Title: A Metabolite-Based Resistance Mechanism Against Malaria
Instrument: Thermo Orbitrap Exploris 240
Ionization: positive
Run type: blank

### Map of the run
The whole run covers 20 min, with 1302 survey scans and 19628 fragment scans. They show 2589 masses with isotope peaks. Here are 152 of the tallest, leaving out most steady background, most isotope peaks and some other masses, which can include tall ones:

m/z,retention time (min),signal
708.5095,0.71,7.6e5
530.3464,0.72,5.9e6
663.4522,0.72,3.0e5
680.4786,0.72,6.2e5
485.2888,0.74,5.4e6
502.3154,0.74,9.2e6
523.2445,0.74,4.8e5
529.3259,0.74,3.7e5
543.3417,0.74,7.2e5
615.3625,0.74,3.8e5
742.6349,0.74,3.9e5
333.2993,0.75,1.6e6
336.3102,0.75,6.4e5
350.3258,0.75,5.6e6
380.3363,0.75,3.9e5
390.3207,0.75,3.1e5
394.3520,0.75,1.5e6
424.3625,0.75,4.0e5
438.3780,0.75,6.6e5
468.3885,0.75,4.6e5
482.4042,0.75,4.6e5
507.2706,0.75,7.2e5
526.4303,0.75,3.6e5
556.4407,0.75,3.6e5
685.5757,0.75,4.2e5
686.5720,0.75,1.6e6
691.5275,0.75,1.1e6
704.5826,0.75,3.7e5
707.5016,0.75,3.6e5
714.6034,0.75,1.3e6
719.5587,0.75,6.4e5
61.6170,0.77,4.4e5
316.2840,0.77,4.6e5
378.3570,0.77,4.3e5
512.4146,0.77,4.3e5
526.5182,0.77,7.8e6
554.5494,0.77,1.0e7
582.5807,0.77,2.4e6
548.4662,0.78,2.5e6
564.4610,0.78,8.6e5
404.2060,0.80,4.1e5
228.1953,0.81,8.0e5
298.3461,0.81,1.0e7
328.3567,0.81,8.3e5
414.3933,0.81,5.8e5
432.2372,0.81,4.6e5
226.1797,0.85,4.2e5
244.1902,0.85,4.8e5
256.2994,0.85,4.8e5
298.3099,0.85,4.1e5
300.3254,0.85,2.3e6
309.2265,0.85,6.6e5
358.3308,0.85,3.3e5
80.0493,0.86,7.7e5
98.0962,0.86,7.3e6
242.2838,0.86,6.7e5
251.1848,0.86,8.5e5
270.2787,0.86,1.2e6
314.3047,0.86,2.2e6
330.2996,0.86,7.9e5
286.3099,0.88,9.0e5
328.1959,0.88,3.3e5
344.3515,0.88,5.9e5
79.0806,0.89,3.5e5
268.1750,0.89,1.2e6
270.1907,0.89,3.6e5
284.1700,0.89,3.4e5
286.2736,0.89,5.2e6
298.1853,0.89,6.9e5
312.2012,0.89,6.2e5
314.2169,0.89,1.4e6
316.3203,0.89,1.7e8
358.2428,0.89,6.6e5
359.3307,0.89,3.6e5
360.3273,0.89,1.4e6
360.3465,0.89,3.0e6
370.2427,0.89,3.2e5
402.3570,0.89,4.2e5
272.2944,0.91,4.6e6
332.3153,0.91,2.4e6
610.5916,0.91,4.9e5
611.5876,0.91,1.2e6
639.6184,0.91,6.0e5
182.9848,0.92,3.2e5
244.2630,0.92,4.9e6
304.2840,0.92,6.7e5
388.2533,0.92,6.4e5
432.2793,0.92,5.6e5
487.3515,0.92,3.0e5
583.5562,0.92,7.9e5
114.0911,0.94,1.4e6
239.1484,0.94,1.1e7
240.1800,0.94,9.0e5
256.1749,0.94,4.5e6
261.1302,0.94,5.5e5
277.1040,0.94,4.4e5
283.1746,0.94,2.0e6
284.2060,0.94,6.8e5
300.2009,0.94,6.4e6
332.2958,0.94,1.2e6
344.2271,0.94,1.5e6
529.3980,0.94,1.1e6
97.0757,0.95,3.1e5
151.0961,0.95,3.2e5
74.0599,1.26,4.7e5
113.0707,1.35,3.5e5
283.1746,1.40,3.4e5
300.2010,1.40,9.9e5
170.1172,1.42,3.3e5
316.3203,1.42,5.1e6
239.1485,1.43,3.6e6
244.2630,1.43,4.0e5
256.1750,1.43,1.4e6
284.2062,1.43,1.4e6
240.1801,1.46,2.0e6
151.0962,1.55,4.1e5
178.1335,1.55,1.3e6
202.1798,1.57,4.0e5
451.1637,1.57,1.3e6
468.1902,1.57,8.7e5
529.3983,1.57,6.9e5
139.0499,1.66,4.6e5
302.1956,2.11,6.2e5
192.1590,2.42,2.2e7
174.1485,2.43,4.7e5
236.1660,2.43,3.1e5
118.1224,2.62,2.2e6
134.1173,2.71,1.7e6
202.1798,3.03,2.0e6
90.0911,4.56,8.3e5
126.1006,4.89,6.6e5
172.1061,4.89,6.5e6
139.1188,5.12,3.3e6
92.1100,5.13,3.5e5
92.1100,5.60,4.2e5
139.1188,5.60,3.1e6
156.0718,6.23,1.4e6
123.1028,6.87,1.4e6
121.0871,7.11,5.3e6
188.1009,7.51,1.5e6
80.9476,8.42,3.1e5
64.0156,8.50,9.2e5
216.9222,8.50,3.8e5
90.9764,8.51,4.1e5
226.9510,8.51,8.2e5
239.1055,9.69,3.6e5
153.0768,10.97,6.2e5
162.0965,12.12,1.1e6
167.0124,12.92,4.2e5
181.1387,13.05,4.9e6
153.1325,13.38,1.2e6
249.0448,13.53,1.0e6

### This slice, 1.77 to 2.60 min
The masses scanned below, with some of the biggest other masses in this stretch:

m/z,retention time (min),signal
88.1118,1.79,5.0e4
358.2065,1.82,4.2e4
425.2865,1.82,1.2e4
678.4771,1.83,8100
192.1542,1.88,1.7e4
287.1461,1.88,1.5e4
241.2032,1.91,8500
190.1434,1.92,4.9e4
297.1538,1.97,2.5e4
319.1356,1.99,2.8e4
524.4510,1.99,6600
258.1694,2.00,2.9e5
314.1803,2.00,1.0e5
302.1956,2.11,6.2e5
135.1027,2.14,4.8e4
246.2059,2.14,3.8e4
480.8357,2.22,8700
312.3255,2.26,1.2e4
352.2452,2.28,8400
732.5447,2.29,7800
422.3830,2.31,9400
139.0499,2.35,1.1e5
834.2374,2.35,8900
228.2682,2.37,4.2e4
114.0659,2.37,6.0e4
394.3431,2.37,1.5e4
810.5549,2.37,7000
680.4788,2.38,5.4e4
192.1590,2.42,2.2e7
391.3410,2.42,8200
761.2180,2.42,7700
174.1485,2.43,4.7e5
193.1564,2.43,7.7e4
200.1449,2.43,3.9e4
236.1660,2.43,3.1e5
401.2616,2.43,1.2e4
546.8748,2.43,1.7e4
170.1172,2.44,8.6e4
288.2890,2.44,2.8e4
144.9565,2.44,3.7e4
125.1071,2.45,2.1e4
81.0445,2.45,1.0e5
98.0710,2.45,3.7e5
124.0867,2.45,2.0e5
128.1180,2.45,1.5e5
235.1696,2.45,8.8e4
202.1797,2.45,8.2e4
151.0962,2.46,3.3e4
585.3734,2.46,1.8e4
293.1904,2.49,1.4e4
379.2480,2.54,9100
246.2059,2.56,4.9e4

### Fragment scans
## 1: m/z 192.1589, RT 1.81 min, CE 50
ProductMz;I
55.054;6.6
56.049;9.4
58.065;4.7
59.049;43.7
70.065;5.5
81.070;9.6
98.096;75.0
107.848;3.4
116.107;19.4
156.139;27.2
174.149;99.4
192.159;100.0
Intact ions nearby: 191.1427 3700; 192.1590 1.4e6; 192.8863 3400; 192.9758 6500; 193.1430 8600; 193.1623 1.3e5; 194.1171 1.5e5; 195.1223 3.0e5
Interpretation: C9H21NO3, seen as [M+H]+. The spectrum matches Triisopropanolamine, CC(O)CN(CC(C)O)CC(C)O (MSI level 2). Regioisomers cannot be ruled out by MS2.
Assigned peaks:
192.159 precursor
174.149 C9H20NO2+ loss of H2O
156.139 C9H18NO+ loss of 2 H2O
116.107 C6H14NO+ loss of C3H8O2
98.096 C6H12N+
81.070 C6H9+
59.049 C3H7O+ loss of C6H15NO2

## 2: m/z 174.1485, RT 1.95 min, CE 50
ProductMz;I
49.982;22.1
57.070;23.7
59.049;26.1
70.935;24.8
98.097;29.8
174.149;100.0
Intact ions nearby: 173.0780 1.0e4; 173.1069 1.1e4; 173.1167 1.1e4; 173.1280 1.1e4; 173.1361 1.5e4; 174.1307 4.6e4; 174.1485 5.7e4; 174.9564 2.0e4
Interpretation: Comes out with scan 1, and together they fit one molecule, C9H21NO3, as [M+H]+ there and [M+H-H2O]+ here. The ion is then C9H20NO2+.
Assigned peaks:
174.149 precursor
98.097 C6H12N+ loss of C3H8O2
59.049 C3H7O+ loss of C6H13NO
57.070 C4H9+ loss of C5H11NO2
Candidates for C9H21NO3 [M+H-H2O]+, with the chance of each:
0.26 Triisopropanolamine, CC(O)CN(CC(C)O)CC(C)O
0.74 something else

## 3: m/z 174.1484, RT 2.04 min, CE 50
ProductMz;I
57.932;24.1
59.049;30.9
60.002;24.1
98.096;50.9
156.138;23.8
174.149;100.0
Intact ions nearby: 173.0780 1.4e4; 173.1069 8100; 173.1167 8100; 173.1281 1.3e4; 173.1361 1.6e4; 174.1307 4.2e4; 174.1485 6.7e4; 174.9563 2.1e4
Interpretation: This mass peaks at the same time as that of scan 1, and together they fit one molecule, C9H21NO3, as [M+H]+ there and [M+H-H2O]+ here. The ion is then C9H20NO2+.
Assigned peaks:
174.149 precursor
156.138 C9H18NO+ loss of H2O
98.096 C6H12N+ loss of C3H8O2
59.049 C3H7O+ loss of C6H13NO

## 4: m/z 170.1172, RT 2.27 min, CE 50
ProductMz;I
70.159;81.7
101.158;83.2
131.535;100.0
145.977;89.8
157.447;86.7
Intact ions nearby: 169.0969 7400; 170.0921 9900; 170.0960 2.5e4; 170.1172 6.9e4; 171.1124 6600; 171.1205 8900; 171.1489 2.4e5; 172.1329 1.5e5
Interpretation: Best ion formula, uncertain: C9H16NO2+. A better scan would help confirm this. Much of the strong signal is not assigned to this ion.

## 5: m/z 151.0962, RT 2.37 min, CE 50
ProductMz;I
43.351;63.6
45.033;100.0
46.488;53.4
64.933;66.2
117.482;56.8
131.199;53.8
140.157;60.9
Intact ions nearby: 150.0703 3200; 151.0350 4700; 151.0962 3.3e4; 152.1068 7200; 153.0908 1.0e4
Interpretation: Ion formula C6H15O4+; adduct and structure open. Much of the strong signal is not assigned to this ion.

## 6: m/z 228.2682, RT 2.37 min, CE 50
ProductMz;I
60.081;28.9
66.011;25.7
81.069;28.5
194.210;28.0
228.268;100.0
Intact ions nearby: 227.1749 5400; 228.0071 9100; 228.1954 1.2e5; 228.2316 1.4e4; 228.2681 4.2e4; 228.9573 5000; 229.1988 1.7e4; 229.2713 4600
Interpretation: Ion formula C15H34N+; adduct and structure open. The spectrum may be mixed.

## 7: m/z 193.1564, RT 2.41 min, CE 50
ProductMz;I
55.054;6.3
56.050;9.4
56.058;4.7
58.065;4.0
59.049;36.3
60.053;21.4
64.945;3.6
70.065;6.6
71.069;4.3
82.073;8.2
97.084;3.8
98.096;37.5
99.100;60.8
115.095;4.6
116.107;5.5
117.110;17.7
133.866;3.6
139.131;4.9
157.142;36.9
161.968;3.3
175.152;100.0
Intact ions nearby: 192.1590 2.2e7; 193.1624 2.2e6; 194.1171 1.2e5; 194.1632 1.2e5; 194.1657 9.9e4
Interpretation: No confident match or formula. The spectrum may be mixed.

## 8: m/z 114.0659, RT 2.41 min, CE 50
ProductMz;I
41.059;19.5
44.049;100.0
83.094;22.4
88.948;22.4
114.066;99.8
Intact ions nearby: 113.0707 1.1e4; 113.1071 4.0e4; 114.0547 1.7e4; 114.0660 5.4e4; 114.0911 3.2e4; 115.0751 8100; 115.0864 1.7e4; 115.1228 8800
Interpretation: Best ion formula, uncertain: C4H8N3O+. (p = 0.89).
Assigned peaks:
114.066 precursor
44.049 C2H6N+ loss of C2H2N2O
Candidates for C4H7N3O [M+H]+, with the chance of each:
0.26 Creatinine, CN1CC(=O)NC1=N
0.74 something else

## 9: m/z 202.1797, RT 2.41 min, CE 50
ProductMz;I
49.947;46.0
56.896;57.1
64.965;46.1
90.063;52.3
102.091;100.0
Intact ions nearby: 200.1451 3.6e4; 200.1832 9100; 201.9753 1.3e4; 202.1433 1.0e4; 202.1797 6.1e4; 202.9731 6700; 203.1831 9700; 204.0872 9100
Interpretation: Best ion formula, uncertain: C11H24NO2+. Much of the strong signal is not assigned to this ion.

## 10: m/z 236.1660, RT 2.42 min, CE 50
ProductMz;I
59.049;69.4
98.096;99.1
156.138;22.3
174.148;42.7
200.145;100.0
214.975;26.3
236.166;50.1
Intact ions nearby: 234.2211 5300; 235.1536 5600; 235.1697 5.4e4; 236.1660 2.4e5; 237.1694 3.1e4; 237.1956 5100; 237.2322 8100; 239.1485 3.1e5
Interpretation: Losses from the precursor: 2 H2O to 200.145.

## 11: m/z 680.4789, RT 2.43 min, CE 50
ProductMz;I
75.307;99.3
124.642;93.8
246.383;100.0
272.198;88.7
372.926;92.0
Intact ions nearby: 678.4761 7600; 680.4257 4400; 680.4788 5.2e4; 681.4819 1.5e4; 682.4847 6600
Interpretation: Best ion formula, uncertain: C42H67NO4P+. This ion alone may not settle the call. Much of the strong signal is not assigned to this ion.

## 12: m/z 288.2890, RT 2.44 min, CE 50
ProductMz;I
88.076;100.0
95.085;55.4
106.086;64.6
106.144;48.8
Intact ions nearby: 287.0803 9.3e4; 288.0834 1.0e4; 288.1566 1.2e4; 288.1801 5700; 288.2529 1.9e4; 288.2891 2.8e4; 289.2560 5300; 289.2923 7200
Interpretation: Ion formula C17H38NO2+; adduct and structure open. (p = 1.00).
Assigned peaks:
95.085 C7H11+

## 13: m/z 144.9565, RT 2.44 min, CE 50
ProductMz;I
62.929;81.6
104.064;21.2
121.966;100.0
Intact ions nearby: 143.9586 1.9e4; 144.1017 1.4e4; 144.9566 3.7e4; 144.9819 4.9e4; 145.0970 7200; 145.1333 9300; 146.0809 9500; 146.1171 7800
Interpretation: Likely inorganic or metal-containing ion. A better scan would help confirm this. (p = 0.78) The spectrum may be mixed.

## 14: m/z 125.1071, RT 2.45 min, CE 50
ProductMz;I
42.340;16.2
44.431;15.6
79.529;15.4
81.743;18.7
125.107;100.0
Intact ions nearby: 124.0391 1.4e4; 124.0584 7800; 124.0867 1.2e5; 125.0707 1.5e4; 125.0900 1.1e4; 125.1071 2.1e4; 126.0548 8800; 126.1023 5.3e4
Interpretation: Ion formula C7H13N2+; adduct and structure open. This ion alone may not settle the call. The spectrum may be mixed.

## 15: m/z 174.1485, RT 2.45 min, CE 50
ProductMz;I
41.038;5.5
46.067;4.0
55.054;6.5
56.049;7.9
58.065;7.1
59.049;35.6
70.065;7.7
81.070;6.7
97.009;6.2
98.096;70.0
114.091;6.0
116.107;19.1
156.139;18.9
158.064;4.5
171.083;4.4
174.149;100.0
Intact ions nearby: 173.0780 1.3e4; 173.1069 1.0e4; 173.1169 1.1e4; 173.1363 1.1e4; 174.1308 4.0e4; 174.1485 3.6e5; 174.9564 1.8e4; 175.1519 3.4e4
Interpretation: This mass peaks at the same time as that of scan 1, and together they fit one molecule, C9H21NO3, as [M+H]+ there and [M+H-H2O]+ here. The ion is then C9H20NO2+.
Assigned peaks:
174.149 precursor
156.139 C9H18NO+ loss of H2O
116.107 C6H14NO+ loss of C3H6O
114.091 C6H12NO+ loss of C3H8O
98.096 C6H12N+ loss of C3H8O2
81.070 C6H9+
70.065 C4H8N+ loss of C5H12O2
59.049 C3H7O+ loss of C6H13NO
58.065 C3H8N+ loss of C6H12O2
56.049 C3H6N+ loss of C6H14O2
55.054 C4H7+ loss of C5H13NO2
41.038 C3H5+ loss of C6H15NO2

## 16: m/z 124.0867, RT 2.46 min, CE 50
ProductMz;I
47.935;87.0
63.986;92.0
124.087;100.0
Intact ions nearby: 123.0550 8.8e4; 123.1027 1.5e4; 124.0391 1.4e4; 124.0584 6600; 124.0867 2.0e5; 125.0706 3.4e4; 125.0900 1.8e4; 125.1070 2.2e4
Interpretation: Ion formula C6H10N3+; adduct and structure open. A better scan would help confirm this.

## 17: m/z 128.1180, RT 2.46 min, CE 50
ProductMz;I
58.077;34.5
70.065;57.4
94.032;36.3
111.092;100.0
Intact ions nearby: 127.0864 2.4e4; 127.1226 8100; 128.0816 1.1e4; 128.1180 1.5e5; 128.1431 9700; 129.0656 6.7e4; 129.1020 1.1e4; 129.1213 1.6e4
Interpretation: Ion formula C6H14N3+; adduct and structure open. (p = 0.98).
Assigned peaks:
111.092 C6H11N2+ loss of NH3
70.065 C4H8N+ loss of C2H6N2

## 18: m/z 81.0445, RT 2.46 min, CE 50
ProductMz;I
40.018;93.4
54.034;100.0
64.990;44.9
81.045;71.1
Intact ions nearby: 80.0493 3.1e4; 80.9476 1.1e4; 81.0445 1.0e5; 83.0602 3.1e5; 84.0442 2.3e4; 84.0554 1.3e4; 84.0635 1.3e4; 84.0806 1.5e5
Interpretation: Ion formula C4H5N2+; adduct and structure open. (p = 0.98).
Assigned peaks:
81.045 precursor
54.034 C3H4N+ loss of HCN
40.018 C2H2N+ loss of C2H3N

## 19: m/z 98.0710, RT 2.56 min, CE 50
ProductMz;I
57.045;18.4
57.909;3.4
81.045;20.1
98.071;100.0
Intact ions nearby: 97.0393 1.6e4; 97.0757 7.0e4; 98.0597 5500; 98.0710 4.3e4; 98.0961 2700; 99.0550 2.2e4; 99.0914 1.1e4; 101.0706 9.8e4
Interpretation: Ion formula C4H8N3+; adduct and structure open. (p = 1.00).
Assigned peaks:
98.071 precursor
81.045 C4H5N2+ loss of NH3
57.045 C2H5N2+ loss of C2H3N

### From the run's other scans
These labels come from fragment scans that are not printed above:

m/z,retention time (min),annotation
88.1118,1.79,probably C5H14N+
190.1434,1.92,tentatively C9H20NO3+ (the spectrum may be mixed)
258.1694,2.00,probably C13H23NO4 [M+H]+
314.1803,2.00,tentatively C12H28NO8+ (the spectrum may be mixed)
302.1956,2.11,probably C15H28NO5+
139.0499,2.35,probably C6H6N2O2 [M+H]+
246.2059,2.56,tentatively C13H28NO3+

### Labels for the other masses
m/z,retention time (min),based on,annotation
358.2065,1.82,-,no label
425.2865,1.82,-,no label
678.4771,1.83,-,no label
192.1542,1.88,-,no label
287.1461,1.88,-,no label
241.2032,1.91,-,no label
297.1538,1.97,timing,probably [M+H]+ of the molecule that gives 314.1803 (tentatively C12H24O8)
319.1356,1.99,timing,probably [M+Na]+ of the molecule that gives 314.1803 (tentatively C12H24O8)
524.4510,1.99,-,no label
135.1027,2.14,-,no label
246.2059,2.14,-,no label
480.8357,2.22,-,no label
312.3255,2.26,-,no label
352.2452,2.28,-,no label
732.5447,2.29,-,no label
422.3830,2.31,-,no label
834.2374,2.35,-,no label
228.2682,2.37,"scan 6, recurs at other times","probably C15H34N+ (the spectrum may be mixed) (perhaps background, or a peak's tail)"
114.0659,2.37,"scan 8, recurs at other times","tentatively C4H8N3O+ (perhaps background, or a peak's tail)"
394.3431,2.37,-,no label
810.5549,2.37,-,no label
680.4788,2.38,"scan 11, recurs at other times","tentatively C42H67NO4P+ (the spectrum may be mixed) (perhaps background, or a peak's tail)"
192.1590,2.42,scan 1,"putatively Triisopropanolamine, C9H21NO3 [M+H]+, usually a lab contaminant"
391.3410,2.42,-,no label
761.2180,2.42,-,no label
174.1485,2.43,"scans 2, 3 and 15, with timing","probably [M+H-H2O]+ of the molecule that gives 192.1590 (putatively Triisopropanolamine), usually a lab contaminant"
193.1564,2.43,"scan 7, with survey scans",probably an isotope peak of 192.1590
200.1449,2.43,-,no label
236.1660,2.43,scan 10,no label
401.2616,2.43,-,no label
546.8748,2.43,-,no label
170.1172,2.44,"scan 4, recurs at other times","tentatively C9H16NO2+ (the spectrum may be mixed) (perhaps background, or a peak's tail)"
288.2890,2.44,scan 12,C17H38NO2+
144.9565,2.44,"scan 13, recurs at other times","probably an inorganic or metal-containing ion (perhaps background, or a peak's tail)"
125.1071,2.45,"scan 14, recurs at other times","probably C7H13N2+ (the spectrum may be mixed) (perhaps background, or a peak's tail)"
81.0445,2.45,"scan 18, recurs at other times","C4H5N2+ (perhaps background, or a peak's tail)"
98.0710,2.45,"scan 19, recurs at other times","C4H8N3+ (perhaps background, or a peak's tail)"
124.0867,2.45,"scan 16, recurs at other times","probably C6H10N3+ (perhaps background, or a peak's tail)"
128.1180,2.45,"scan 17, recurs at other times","C6H14N3+ (perhaps background, or a peak's tail)"
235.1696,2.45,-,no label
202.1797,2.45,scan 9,tentatively C11H24NO2+ (the spectrum may be mixed)
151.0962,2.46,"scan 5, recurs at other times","probably C6H15O4+ (the spectrum may be mixed) (perhaps background, or a peak's tail)"
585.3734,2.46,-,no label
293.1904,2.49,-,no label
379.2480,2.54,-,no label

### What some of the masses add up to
- At 2.00 min, 3 masses probably come from one molecule, C12H24O8: 314.1803 [M+NH4]+, 297.1538 [M+H]+ and 319.1356 [M+Na]+.
- At 2.42 min, 2 masses probably come from one molecule, putatively Triisopropanolamine (C9H21NO3), usually a lab contaminant: 192.1590 [M+H]+ and 174.1485 [M+H-H2O]+.